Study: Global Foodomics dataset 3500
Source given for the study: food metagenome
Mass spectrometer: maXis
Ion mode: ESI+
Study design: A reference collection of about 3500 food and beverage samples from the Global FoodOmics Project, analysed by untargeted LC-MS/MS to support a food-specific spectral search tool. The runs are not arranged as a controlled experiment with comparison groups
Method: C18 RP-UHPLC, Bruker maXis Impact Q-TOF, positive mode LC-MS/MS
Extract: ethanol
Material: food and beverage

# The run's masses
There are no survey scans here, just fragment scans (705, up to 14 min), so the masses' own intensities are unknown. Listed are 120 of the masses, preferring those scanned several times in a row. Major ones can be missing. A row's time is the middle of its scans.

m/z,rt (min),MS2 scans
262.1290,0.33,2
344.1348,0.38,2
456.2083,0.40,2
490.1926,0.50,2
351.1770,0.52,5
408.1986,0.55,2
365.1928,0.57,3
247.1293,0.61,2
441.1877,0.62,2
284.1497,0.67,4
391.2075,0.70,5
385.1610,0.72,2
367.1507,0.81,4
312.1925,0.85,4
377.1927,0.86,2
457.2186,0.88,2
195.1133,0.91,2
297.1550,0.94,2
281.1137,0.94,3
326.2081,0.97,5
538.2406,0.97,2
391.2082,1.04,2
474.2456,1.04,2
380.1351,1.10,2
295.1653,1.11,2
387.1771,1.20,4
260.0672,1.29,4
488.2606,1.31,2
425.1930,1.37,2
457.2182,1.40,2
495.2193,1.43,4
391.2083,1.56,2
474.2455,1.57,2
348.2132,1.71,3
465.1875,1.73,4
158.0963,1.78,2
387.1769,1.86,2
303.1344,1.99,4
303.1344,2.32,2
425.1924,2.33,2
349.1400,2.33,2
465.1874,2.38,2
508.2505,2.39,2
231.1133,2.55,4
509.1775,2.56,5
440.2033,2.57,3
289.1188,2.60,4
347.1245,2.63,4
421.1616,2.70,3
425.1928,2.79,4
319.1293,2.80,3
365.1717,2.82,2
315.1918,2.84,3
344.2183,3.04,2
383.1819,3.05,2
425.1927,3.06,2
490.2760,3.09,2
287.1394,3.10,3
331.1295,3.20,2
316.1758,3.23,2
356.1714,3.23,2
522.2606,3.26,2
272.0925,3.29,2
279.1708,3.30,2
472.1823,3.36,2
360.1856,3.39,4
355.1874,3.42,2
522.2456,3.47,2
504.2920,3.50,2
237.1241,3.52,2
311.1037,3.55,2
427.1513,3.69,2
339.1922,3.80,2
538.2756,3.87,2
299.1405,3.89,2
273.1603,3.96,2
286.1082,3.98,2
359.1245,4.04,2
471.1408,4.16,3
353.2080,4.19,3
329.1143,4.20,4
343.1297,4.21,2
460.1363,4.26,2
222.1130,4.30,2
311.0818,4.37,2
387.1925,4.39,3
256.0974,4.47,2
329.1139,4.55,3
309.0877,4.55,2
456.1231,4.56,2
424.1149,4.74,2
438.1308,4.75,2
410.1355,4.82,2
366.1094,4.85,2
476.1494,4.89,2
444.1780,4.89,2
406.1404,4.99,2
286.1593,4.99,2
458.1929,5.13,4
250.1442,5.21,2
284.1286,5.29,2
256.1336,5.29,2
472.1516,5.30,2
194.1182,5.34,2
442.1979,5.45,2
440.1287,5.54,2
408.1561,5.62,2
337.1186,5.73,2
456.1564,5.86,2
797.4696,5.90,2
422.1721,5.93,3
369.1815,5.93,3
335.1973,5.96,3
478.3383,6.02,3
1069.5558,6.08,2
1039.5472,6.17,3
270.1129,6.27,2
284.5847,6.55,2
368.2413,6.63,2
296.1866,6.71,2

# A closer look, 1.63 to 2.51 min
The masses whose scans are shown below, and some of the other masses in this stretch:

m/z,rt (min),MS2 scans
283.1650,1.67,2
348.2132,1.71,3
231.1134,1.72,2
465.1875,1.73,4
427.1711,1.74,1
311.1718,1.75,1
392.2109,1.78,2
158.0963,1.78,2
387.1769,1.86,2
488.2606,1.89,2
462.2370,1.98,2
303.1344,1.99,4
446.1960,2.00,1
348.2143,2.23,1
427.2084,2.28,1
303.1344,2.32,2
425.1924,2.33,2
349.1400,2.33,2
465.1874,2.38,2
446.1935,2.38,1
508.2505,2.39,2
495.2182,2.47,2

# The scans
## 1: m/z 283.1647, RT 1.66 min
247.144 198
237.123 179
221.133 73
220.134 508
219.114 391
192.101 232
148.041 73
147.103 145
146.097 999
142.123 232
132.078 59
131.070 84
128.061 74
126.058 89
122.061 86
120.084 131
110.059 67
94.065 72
Losses from the precursor: 2 H2O to 247.144, C2H6O to 237.123, C3H9NO2 to 192.101. Ion formula probably C14H23N2O4+. Estimated probability 0.70.

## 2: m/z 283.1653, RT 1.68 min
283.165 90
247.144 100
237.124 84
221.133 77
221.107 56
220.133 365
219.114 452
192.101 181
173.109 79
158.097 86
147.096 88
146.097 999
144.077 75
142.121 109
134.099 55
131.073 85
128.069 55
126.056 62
Losses from the precursor: C3H9NO2 to 192.101. Ion formula probably C14H23N2O4+. Estimated probability 0.70.

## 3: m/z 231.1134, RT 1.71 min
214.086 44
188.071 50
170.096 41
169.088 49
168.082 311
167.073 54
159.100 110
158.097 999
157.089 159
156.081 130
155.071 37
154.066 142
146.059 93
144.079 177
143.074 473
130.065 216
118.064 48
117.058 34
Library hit: Tetrahydroharman-3-carboxylic acid; C13H14N2O2; [M+H]+; CC1NC(C(=O)O)Cc2c1[nH]c1ccccc21.

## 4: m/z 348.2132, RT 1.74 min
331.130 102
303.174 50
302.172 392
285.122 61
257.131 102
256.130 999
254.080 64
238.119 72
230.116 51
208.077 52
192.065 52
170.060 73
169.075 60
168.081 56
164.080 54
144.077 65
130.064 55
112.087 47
Losses from the precursor: C2H6O to 302.172. Fragments with one fitting formula: 144.077 C5H10N3O2+. No confident formula. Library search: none.

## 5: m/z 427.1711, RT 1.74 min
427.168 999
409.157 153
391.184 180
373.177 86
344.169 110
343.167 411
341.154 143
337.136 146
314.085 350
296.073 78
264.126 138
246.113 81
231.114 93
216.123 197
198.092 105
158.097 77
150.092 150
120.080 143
Fragments with one fitting formula: 158.097 C11H12N+, 150.092 C9H12NO+. No confident formula. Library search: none.

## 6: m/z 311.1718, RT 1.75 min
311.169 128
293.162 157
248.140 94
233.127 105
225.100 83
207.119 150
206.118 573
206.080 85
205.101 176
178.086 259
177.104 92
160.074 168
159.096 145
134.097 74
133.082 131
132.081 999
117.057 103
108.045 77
Losses from the precursor: H2O to 293.162. Ion formula probably C14H23N4O4+. Another ion of the same compound would help confirm this. Estimated probability 0.60.

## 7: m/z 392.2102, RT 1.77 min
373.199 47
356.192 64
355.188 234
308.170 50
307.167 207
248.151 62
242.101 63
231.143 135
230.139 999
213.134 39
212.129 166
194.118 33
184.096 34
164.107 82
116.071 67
Fragments with one fitting formula: 164.107 C10H14NO+, 116.071 C5H10NO2+. No confident formula. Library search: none.

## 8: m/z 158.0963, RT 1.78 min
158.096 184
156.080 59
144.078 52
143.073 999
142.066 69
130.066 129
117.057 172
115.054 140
Losses from the precursor: C2H4 to 130.066. C11H12N+; most likely C11H11N as [M+H]+. No structure assigned. Estimated probability 0.78.

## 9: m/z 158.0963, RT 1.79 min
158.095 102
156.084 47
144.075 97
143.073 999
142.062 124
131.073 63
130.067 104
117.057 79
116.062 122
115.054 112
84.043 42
C11H12N+; most likely C11H11N as [M+H]+. No structure assigned. Estimated probability 0.79.

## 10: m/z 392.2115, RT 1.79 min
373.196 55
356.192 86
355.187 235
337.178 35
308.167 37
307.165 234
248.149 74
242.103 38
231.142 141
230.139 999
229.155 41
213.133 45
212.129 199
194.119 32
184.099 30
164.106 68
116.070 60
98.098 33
No confident formula. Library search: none.

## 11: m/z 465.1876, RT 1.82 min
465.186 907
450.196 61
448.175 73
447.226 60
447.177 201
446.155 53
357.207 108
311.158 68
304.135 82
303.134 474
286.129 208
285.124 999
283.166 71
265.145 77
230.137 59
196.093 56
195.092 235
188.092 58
C22H29N2O9+; most likely C22H28N2O9 as [M+H]+. No structure assigned. Estimated probability 0.92. Likely class: Harmala alkaloids.

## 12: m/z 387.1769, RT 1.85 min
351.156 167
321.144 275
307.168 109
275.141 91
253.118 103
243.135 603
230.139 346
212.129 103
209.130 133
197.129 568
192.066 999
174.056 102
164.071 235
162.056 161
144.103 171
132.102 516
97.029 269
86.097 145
Losses from the precursor: 2 H2O to 351.156. Fragments: 243.135 C11H19N2O4+, 197.129 C10H17N2O2+, 192.066 C10H10NO3+. Ion formula probably C17H27N2O8+. Estimated probability 0.64.

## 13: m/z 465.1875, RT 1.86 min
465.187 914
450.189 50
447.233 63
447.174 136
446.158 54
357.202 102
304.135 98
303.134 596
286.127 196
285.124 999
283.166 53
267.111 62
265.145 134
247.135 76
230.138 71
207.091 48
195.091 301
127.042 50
C22H29N2O9+; most likely C22H28N2O9 as [M+H]+. No structure assigned. Estimated probability 0.93.

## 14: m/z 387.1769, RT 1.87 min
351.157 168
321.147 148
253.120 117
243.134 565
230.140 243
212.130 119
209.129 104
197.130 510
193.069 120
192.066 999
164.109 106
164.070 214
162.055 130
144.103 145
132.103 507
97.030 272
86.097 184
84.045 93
Losses from the precursor: 2 H2O to 351.157. Ion formula probably C17H27N2O8+. Estimated probability 0.64.

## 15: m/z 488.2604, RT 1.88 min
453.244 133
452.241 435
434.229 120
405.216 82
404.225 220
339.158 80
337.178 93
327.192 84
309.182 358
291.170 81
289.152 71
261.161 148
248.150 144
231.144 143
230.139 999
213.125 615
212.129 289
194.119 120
Losses from the precursor: 2 H2O to 452.241, 3 H2O to 434.229. C22H38N3O9+; most likely C22H37N3O9 as [M+H]+. No structure assigned. Estimated probability 0.81.
Chance of each structure for C22H37N3O9 [M+H]+:
- CC(C)CC(NCC(=O)C(O)C(O)C(O)CO)C(=O)N1CCCC1C(=O)N1CCCC1C(=O)O (in silico) 0.09
- CCC(C)C(NCC(=O)C(O)C(O)C(O)CO)C(=O)N1CCCC1C(=O)N1CCCC1C(=O)O (in silico) 0.05
- other 0.86

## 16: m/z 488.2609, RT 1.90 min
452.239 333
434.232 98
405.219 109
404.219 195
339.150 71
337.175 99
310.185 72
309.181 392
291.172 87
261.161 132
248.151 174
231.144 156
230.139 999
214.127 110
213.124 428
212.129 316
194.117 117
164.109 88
Losses from the precursor: 2 H2O to 452.239. C22H38N3O9+; most likely C22H37N3O9 as [M+H]+. No structure assigned. Estimated probability 0.82.
Chance of each structure for C22H37N3O9 [M+H]+:
- CC(C)CC(NCC(=O)C(O)C(O)C(O)CO)C(=O)N1CCCC1C(=O)N1CCCC1C(=O)O (in silico) 0.09
- CCC(C)C(NCC(=O)C(O)C(O)C(O)CO)C(=O)N1CCCC1C(=O)N1CCCC1C(=O)O (in silico) 0.05
- other 0.86

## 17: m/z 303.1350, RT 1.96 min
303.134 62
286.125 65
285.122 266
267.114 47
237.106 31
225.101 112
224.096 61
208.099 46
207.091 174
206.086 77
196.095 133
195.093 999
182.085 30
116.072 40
Candidate ion formulas, none certain: C16H19N2O4+ 0.65. The first would be C16H18N2O4 as [M+H]+. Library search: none.

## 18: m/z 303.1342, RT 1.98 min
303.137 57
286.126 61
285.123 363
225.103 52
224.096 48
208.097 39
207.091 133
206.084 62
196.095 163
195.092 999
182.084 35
Losses from the precursor: H2O to 285.123. Assigned product ions: 285.123 C16H17N2O3+, 207.091 C14H11N2+, 195.092 C13H11N2+. Tentatively Aspergillspin B, OCC(O)C(O)CC(O)c1nccc2c1[nH]c1ccccc12 (C16H18N2O4, [M+H]+). Estimated probability 0.63. Likely class: Harmala alkaloids.
Chance of each structure for C16H18N2O4 [M+H]+:
- Aspergillspin B, OCC(O)C(O)CC(O)c1nccc2c1[nH]c1ccccc12 0.63
- other 0.37

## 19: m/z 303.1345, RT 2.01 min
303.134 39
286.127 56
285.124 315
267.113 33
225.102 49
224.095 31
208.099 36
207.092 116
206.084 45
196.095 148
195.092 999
The ion is C16H19N2O4+. Estimated probability 1.00.

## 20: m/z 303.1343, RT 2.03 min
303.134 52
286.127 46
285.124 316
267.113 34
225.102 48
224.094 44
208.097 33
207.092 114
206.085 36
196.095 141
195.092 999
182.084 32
Assigned ions: 285.124 C16H17N2O3+, 225.102 C14H13N2O+, 207.092 C14H11N2+, 195.092 C13H11N2+. The ion is C16H19N2O4+. Estimated probability 1.00.

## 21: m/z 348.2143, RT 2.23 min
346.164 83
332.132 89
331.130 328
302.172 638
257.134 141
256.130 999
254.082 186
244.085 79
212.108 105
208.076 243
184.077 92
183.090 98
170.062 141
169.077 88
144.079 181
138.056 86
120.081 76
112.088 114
Losses from the precursor: C2H6O to 302.172. Fragments with one fitting formula: 138.056 C7H8NO2+, 120.081 C8H10N+. No confident formula. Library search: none.

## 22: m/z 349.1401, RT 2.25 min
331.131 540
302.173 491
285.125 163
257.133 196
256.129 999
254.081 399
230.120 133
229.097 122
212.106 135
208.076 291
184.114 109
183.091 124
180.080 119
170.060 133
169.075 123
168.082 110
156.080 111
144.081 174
Losses from the precursor: H2O to 331.131, CH2O2 + H2O to 285.125. Peaks explained: 254.081 C15H12NO3+, 208.076 C14H10NO+, 144.081 C10H10N+. C17H21N2O6+; most likely C17H20N2O6 as [M+H]+. No structure assigned.

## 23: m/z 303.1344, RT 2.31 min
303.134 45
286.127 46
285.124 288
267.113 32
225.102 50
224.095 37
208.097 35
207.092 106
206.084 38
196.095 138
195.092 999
Fragments: 285.124 C16H17N2O3+, 225.102 C14H13N2O+, 207.092 C14H11N2+, 195.092 C13H11N2+. The ion is C16H19N2O4+. Estimated probability 1.00. Likely class: Harmala alkaloids.

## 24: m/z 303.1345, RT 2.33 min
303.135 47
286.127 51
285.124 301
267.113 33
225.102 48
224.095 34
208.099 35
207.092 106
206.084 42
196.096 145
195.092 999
Assigned ions: 285.124 C16H17N2O3+, 195.092 C13H11N2+. The ion is C16H19N2O4+. Estimated probability 1.00.

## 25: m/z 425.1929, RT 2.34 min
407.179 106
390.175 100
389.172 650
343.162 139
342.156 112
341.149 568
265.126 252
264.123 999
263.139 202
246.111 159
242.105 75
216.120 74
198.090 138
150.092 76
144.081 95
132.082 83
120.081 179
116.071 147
C20H29N2O8+; most likely C20H28N2O8 as [M+H]+. No structure assigned. Estimated probability 0.97.
Chance of each structure for C20H28N2O8 [M+H]+:
- O=C(CNC(Cc1ccccc1)C(=O)N1CCCC1C(=O)O)C(O)C(O)C(O)CO (in silico) 0.19
- O=C(O)C1CCCN1C(=O)C(Cc1ccccc1)NCC1(O)OC(CO)C(O)C1O (in silico) 0.04
- other 0.77

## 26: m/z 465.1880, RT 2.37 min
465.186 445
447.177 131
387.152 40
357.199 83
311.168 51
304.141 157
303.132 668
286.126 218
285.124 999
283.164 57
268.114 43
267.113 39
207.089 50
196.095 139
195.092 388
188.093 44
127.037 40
C22H29N2O9+; most likely C22H28N2O9 as [M+H]+. No structure assigned. Estimated probability 0.95.

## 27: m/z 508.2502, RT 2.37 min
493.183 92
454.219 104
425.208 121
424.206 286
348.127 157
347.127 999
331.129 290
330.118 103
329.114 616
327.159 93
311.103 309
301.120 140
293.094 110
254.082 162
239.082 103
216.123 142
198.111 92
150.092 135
Losses from the precursor: 3 H2O to 454.219. Fragments with one fitting formula: 150.092 C9H12NO+. No confident formula. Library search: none.

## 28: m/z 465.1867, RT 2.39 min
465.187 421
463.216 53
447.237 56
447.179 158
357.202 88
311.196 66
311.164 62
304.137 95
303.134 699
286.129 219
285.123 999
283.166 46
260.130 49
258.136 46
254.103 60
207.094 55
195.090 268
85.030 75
Fragments: 311.164 C20H23O3+, 303.134 C16H19N2O4+, 285.123 C16H17N2O3+. C22H29N2O9+; most likely C22H28N2O9 as [M+H]+. No structure assigned. Estimated probability 0.94.

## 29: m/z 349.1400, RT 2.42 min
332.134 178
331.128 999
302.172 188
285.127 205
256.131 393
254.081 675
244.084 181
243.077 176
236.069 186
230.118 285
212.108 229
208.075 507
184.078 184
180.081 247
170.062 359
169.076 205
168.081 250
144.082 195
Losses from the precursor: C6H12O6 to 169.076. C17H21N2O6+; most likely C17H20N2O6 as [M+H]+. No structure assigned. Estimated probability 0.90.

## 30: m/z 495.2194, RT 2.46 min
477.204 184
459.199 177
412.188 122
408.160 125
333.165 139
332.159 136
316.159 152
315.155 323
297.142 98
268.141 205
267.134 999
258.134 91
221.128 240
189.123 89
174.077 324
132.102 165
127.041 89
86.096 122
Losses from the precursor: 2 H2O to 459.199, C6H12O6 to 315.155. C20H35N2O12+; most likely C20H34N2O12 as [M+H]+. No structure assigned. Estimated probability 0.77.

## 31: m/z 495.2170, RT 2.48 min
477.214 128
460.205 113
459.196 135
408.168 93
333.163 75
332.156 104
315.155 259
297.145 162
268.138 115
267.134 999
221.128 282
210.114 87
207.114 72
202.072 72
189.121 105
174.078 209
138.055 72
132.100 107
Losses from the precursor: 2 H2O to 459.196. Fragments with one fitting formula: 174.078 C8H8N5+, 138.055 C7H8NO2+. No confident formula. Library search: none.

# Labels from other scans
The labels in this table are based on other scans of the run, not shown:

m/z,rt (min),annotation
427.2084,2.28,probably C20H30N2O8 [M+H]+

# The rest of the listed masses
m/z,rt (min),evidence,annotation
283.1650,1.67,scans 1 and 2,tentatively C14H23N2O4+
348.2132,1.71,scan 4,unknown
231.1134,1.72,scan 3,"putatively Tetrahydroharman-3-carboxylic acid, C13H14N2O2 [M+H]+"
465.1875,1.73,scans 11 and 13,probably C22H28N2O9 [M+H]+
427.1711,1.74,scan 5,unknown
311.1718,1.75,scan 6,tentatively C14H23N4O4+
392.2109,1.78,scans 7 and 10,unknown
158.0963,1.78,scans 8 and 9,probably C11H11N [M+H]+
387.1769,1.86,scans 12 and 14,tentatively C17H27N2O8+
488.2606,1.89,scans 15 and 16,probably C22H37N3O9 [M+H]+
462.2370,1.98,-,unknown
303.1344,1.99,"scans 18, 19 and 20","tentatively Aspergillspin B, C16H18N2O4 [M+H]+"
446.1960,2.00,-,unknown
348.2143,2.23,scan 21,unknown
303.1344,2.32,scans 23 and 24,C16H19N2O4+
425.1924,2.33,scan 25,probably C20H28N2O8 [M+H]+
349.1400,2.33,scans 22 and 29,probably C17H20N2O6 [M+H]+
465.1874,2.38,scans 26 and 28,probably C22H28N2O9 [M+H]+
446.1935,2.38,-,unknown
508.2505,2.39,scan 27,unknown
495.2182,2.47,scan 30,probably C20H34N2O12 [M+H]+